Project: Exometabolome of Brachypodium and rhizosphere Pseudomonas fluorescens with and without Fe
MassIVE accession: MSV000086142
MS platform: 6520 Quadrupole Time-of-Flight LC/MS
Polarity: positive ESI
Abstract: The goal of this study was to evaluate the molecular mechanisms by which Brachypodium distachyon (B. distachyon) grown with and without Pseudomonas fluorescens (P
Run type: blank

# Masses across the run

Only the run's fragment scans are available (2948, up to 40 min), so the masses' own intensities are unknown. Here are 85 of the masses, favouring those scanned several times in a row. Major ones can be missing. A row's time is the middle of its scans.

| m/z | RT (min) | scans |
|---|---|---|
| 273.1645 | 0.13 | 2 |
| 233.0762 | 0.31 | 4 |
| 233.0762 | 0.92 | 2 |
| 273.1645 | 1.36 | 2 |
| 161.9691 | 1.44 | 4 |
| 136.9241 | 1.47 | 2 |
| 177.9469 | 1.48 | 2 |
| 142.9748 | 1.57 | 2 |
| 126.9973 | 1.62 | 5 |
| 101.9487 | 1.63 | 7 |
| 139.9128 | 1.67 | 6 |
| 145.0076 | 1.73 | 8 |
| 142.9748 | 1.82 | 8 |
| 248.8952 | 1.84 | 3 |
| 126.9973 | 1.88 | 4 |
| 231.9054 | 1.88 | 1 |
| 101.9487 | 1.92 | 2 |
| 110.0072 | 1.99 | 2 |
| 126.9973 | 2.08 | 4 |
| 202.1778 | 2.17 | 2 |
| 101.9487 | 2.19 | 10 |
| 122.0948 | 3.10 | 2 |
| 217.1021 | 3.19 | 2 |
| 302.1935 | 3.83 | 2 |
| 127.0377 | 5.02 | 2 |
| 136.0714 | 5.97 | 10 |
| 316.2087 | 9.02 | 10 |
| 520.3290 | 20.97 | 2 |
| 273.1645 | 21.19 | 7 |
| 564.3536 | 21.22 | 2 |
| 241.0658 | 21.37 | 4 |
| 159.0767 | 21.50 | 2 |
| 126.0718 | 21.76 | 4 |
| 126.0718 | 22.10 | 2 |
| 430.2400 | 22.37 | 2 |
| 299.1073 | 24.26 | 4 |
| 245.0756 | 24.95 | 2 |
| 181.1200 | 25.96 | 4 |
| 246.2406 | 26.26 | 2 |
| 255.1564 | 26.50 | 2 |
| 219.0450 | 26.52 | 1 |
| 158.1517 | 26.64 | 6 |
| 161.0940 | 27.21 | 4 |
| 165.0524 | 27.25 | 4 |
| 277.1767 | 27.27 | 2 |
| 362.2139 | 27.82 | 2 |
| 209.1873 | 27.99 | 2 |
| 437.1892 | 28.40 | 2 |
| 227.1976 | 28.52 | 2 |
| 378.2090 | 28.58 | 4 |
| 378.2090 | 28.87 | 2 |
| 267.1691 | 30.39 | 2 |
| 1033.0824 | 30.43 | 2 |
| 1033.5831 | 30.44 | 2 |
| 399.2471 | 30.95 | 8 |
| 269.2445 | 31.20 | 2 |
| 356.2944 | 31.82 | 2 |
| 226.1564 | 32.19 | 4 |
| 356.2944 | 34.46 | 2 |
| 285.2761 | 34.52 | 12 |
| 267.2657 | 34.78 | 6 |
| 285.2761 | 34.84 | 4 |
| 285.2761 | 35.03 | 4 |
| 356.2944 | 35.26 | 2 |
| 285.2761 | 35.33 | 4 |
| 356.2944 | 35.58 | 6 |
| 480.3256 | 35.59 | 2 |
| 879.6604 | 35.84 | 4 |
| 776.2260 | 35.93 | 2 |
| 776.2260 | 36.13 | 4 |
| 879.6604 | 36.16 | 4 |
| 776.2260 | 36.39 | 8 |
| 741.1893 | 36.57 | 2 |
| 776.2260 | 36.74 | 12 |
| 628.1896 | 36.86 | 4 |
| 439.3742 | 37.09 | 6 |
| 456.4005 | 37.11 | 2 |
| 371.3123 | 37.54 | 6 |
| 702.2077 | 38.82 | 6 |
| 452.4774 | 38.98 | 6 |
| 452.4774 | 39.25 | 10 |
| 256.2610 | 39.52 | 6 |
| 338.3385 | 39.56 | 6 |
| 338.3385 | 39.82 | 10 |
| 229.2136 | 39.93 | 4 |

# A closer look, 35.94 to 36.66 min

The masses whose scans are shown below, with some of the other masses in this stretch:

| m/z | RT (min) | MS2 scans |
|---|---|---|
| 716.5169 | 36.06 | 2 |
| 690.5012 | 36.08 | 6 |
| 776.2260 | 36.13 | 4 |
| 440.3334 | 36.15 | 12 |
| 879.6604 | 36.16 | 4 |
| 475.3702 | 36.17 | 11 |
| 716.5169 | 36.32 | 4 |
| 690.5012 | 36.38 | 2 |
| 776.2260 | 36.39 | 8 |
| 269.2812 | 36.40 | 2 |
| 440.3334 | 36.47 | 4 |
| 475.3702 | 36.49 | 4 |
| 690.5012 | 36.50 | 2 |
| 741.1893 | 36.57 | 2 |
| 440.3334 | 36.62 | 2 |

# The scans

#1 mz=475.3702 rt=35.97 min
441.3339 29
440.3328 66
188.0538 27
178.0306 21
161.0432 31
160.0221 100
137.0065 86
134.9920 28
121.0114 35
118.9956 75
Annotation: Losses from the precursor: H2O + NH3 to 440.3328.

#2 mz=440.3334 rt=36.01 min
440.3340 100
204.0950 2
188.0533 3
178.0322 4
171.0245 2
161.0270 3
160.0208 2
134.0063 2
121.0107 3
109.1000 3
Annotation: Fragments with one fitting formula: 109.1000 C8H13+.

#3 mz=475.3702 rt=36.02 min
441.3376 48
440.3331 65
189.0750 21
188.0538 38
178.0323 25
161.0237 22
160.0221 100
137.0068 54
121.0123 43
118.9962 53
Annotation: Losses from the precursor: H2O + NH3 to 440.3331.

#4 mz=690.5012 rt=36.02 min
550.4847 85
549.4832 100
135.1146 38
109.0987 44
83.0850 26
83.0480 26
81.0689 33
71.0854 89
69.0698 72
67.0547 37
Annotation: Assigned ions: 549.4832 C35H65O4+, 71.0854 C5H11+, 69.0698 C5H9+, 67.0547 C5H7+. Fragments are those of a phosphatidylethanolamine. Mass fits PE 32:1, C37H72NO8P, as [M+H]+.

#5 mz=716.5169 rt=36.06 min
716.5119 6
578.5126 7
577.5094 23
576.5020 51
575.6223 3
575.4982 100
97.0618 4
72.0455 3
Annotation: Fragments are those of a phosphatidylethanolamine. Mass fits PE 34:2, C39H74NO8P, as [M+H]+. Sum composition; the individual chains are not resolved.

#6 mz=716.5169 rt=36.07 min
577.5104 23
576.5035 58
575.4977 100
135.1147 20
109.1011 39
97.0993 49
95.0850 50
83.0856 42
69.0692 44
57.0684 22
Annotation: Peaks explained: 576.5035 C33H71NO4P+, 575.4977 C37H67O4+. [M+H]+ of PE 34:2, C39H74NO8P (rule-based lipid annotation). Only the total of carbons and double bonds is known.

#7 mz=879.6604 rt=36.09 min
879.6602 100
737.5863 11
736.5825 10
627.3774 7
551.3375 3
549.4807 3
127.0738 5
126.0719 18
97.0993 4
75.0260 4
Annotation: Fragments with one fitting formula: 97.0993 C7H13+.

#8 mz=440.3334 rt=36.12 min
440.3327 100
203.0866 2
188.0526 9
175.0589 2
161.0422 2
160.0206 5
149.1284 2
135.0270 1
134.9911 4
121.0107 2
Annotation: Assigned ions: 188.0526 C7H10NO5+, 175.0589 C7H11O5+. Best ion formula, uncertain: C25H46NO5+.

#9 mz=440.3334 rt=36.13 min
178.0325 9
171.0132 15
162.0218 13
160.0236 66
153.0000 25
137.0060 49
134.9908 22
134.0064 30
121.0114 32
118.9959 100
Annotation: Best ion formula, uncertain: C25H46NO5+. This spectrum alone may not be enough to confirm it. Estimated probability 0.53.

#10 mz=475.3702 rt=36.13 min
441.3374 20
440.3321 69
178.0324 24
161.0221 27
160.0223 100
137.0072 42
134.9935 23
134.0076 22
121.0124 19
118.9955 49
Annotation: Losses from the precursor: H2O + NH3 to 440.3321.

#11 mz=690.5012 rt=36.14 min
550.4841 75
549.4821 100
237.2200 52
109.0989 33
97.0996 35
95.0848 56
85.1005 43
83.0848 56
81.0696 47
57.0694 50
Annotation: Fragment formulas: 549.4821 C35H65O4+, 237.2200 C16H29O+, 95.0848 C7H11+, 83.0848 C6H11+. Lipid: PE 32:1 (C37H72NO8P, [M+H]+). Only the total of carbons and double bonds is known.

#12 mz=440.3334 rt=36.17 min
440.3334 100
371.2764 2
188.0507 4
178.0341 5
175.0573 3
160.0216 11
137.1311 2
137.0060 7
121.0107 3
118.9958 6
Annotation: Fragments with one fitting formula: 137.1311 C10H17+.

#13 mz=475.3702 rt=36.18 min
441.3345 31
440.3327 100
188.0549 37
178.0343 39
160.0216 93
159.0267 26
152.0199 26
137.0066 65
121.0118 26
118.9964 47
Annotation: Losses from the precursor: H2O + NH3 to 440.3327.

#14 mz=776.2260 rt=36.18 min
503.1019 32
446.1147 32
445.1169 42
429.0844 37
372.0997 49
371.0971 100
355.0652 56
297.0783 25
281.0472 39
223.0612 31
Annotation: Likely siloxane background ion. This scan alone may not settle the call. Estimated probability 0.93.

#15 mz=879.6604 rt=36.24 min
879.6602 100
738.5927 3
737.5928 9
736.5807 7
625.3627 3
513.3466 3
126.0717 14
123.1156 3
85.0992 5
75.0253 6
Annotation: Fragments with one fitting formula: 123.1156 C9H15+.

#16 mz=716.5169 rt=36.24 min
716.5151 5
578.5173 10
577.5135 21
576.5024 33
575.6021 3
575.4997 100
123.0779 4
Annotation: Fragments: 577.5135 C37H69O4+, 575.4997 C37H67O4+. Lipid: PE 34:2 (C39H74NO8P, [M+H]+). Sum composition; the individual chains are not resolved.

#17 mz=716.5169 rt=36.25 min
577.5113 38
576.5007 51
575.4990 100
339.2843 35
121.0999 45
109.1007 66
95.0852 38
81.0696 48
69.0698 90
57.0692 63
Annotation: Fragment formulas: 575.4990 C37H67O4+, 121.0999 C9H13+, 109.1007 C8H13+, 81.0696 C6H9+, 69.0698 C5H9+, 57.0692 C4H9+. phosphatidylethanolamine; PE 34:2; C39H74NO8P; [M+H]+. Only the total of carbons and double bonds is known.

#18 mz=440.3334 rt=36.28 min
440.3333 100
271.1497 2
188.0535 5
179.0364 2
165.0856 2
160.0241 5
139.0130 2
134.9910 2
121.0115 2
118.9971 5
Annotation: No annotation.

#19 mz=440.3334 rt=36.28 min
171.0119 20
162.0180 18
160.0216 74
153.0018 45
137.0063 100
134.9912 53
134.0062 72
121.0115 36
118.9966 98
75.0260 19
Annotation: No annotation.

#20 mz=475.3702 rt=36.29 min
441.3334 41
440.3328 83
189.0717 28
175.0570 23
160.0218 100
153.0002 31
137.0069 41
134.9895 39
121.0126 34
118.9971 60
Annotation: Losses from the precursor: H2O + NH3 to 440.3328.

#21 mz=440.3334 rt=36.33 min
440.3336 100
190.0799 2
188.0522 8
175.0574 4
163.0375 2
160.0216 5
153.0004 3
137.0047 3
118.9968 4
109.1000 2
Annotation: Best ion formula, uncertain: C25H46NO5+. This scan alone may not settle the call.

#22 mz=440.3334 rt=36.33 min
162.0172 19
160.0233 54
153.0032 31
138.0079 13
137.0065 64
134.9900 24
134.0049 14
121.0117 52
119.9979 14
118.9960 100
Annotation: Best ion formula, uncertain: C25H46NO5+. This scan alone may not settle the call. Estimated probability 0.78.

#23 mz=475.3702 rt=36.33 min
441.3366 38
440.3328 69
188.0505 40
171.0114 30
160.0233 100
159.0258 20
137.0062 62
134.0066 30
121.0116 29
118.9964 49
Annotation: Losses from the precursor: H2O + NH3 to 440.3328.

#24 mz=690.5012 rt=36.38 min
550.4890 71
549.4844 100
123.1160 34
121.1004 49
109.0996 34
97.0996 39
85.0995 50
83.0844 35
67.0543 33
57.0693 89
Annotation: Fragment formulas: 549.4844 C35H65O4+, 57.0693 C4H9+. PE 32:1, C37H72NO8P, [M+H]+; phosphatidylethanolamine by its class-specific fragments.

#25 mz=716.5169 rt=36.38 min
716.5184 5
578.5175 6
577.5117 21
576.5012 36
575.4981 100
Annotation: Fragments are those of a phosphatidylethanolamine. Mass fits PE 34:2, C39H74NO8P, as [M+H]+. Only the total of carbons and double bonds is known.

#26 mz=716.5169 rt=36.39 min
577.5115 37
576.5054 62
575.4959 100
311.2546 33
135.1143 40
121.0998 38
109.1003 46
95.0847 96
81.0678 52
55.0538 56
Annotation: Peaks explained: 576.5054 C33H71NO4P+, 575.4959 C37H67O4+, 121.0998 C9H13+, 109.1003 C8H13+, 95.0847 C7H11+, 55.0538 C4H7+. phosphatidylethanolamine; PE 34:2; C39H74NO8P; [M+H]+. Only the total of carbons and double bonds is known.

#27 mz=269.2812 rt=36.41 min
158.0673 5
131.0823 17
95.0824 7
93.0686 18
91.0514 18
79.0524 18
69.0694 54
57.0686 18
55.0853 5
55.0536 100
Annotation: Fragment formulas: 69.0694 C5H9+, 57.0686 C4H9+, 55.0536 C4H7+. C18H37O+; most likely C18H36O as [M+H]+. No structure assigned. Estimated probability 0.81.

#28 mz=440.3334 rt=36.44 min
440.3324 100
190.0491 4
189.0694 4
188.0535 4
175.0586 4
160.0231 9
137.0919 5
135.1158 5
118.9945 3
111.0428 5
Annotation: Best ion formula, uncertain: C25H46NO5+. This scan alone may not settle the call.

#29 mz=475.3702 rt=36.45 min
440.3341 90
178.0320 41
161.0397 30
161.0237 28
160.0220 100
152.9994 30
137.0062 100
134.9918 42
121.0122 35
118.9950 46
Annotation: Losses from the precursor: H2O + NH3 to 440.3341.

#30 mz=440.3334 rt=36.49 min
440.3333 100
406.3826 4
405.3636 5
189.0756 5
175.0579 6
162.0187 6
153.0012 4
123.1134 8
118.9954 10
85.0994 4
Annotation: Best ion formula, uncertain: C25H46NO5+.

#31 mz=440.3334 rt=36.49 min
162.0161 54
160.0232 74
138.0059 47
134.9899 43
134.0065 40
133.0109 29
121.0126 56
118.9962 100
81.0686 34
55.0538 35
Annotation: Assigned ions: 160.0232 C5H6NO5+, 134.0065 C3H4NO5+, 121.0126 C3H5O5+, 118.9962 C3H3O5+, 81.0686 C6H9+, 55.0538 C4H7+. Best ion formula, uncertain: C25H46NO5+. Estimated probability 0.80.
Candidates for C25H45NO5 [M+H]+, with the chance of each: CCCCCCCCCCCC(CC1OC(=O)C1CCCCCC)OC(=O)CNC=O, p=10%; Panclicin D, CCCCCCCCCCC1C(=O)OC1CC(CCCCCCC)OC(=O)CNC=O, p=3%; other, p=87%

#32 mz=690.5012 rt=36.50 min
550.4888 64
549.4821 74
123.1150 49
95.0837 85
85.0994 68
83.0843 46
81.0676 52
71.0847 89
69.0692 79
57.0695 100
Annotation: Fragment formulas: 71.0847 C5H11+, 57.0695 C4H9+. PE 32:1, C37H72NO8P, [M+H]+; phosphatidylethanolamine by its class-specific fragments.

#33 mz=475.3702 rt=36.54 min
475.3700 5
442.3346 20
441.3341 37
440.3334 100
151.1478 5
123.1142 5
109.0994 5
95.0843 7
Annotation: Losses from the precursor: H2O + NH3 to 440.3334. Fragments with one fitting formula: 95.0843 C7H11+.

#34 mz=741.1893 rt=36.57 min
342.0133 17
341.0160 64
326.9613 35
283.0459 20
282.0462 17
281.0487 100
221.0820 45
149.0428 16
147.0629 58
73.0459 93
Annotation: Likely siloxane background ion. Estimated probability 0.95.

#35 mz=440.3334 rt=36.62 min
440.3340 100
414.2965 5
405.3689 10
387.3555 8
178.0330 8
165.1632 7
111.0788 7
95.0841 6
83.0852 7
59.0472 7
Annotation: Best ion formula, uncertain: C25H46NO5+. This scan alone may not settle the call.

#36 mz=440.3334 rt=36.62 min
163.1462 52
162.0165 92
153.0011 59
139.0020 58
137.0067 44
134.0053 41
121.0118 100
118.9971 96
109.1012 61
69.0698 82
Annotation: Fragment formulas: 121.0118 C3H5O5+, 118.9971 C3H3O5+, 109.1012 C8H13+, 69.0698 C5H9+. Best ion formula, uncertain: C25H46NO5+.

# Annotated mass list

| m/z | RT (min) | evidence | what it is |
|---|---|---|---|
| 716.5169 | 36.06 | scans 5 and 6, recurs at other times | PE 34:2, C39H74NO8P [M+H]+ (perhaps background, or a peak's tail) |
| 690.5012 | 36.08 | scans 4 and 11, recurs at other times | PE 32:1, C37H72NO8P [M+H]+ (perhaps background, or a peak's tail) |
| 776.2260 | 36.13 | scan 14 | probably a siloxane background ion |
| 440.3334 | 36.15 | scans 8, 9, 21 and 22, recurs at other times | tentatively C25H46NO5+ (perhaps background, or a peak's tail) |
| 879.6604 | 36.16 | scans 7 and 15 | unknown |
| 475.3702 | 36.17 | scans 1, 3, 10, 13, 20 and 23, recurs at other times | unknown (perhaps background, or a peak's tail) |
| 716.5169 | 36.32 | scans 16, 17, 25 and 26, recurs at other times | PE 34:2, C39H74NO8P [M+H]+ (perhaps background, or a peak's tail) |
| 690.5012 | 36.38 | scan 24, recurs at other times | PE 32:1, C37H72NO8P [M+H]+ (perhaps background, or a peak's tail) |
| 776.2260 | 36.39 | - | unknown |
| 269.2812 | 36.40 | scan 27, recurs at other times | probably C18H36O [M+H]+ (perhaps background, or a peak's tail) |
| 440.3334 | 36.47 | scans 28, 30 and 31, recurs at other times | tentatively C25H46NO5+ (perhaps background, or a peak's tail) |
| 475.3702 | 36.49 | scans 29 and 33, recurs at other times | unknown (perhaps background, or a peak's tail) |
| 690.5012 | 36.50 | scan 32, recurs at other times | PE 32:1, C37H72NO8P [M+H]+ (perhaps background, or a peak's tail) |
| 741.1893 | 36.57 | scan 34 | probably a siloxane background ion |
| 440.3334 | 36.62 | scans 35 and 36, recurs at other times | tentatively C25H46NO5+ (perhaps background, or a peak's tail) |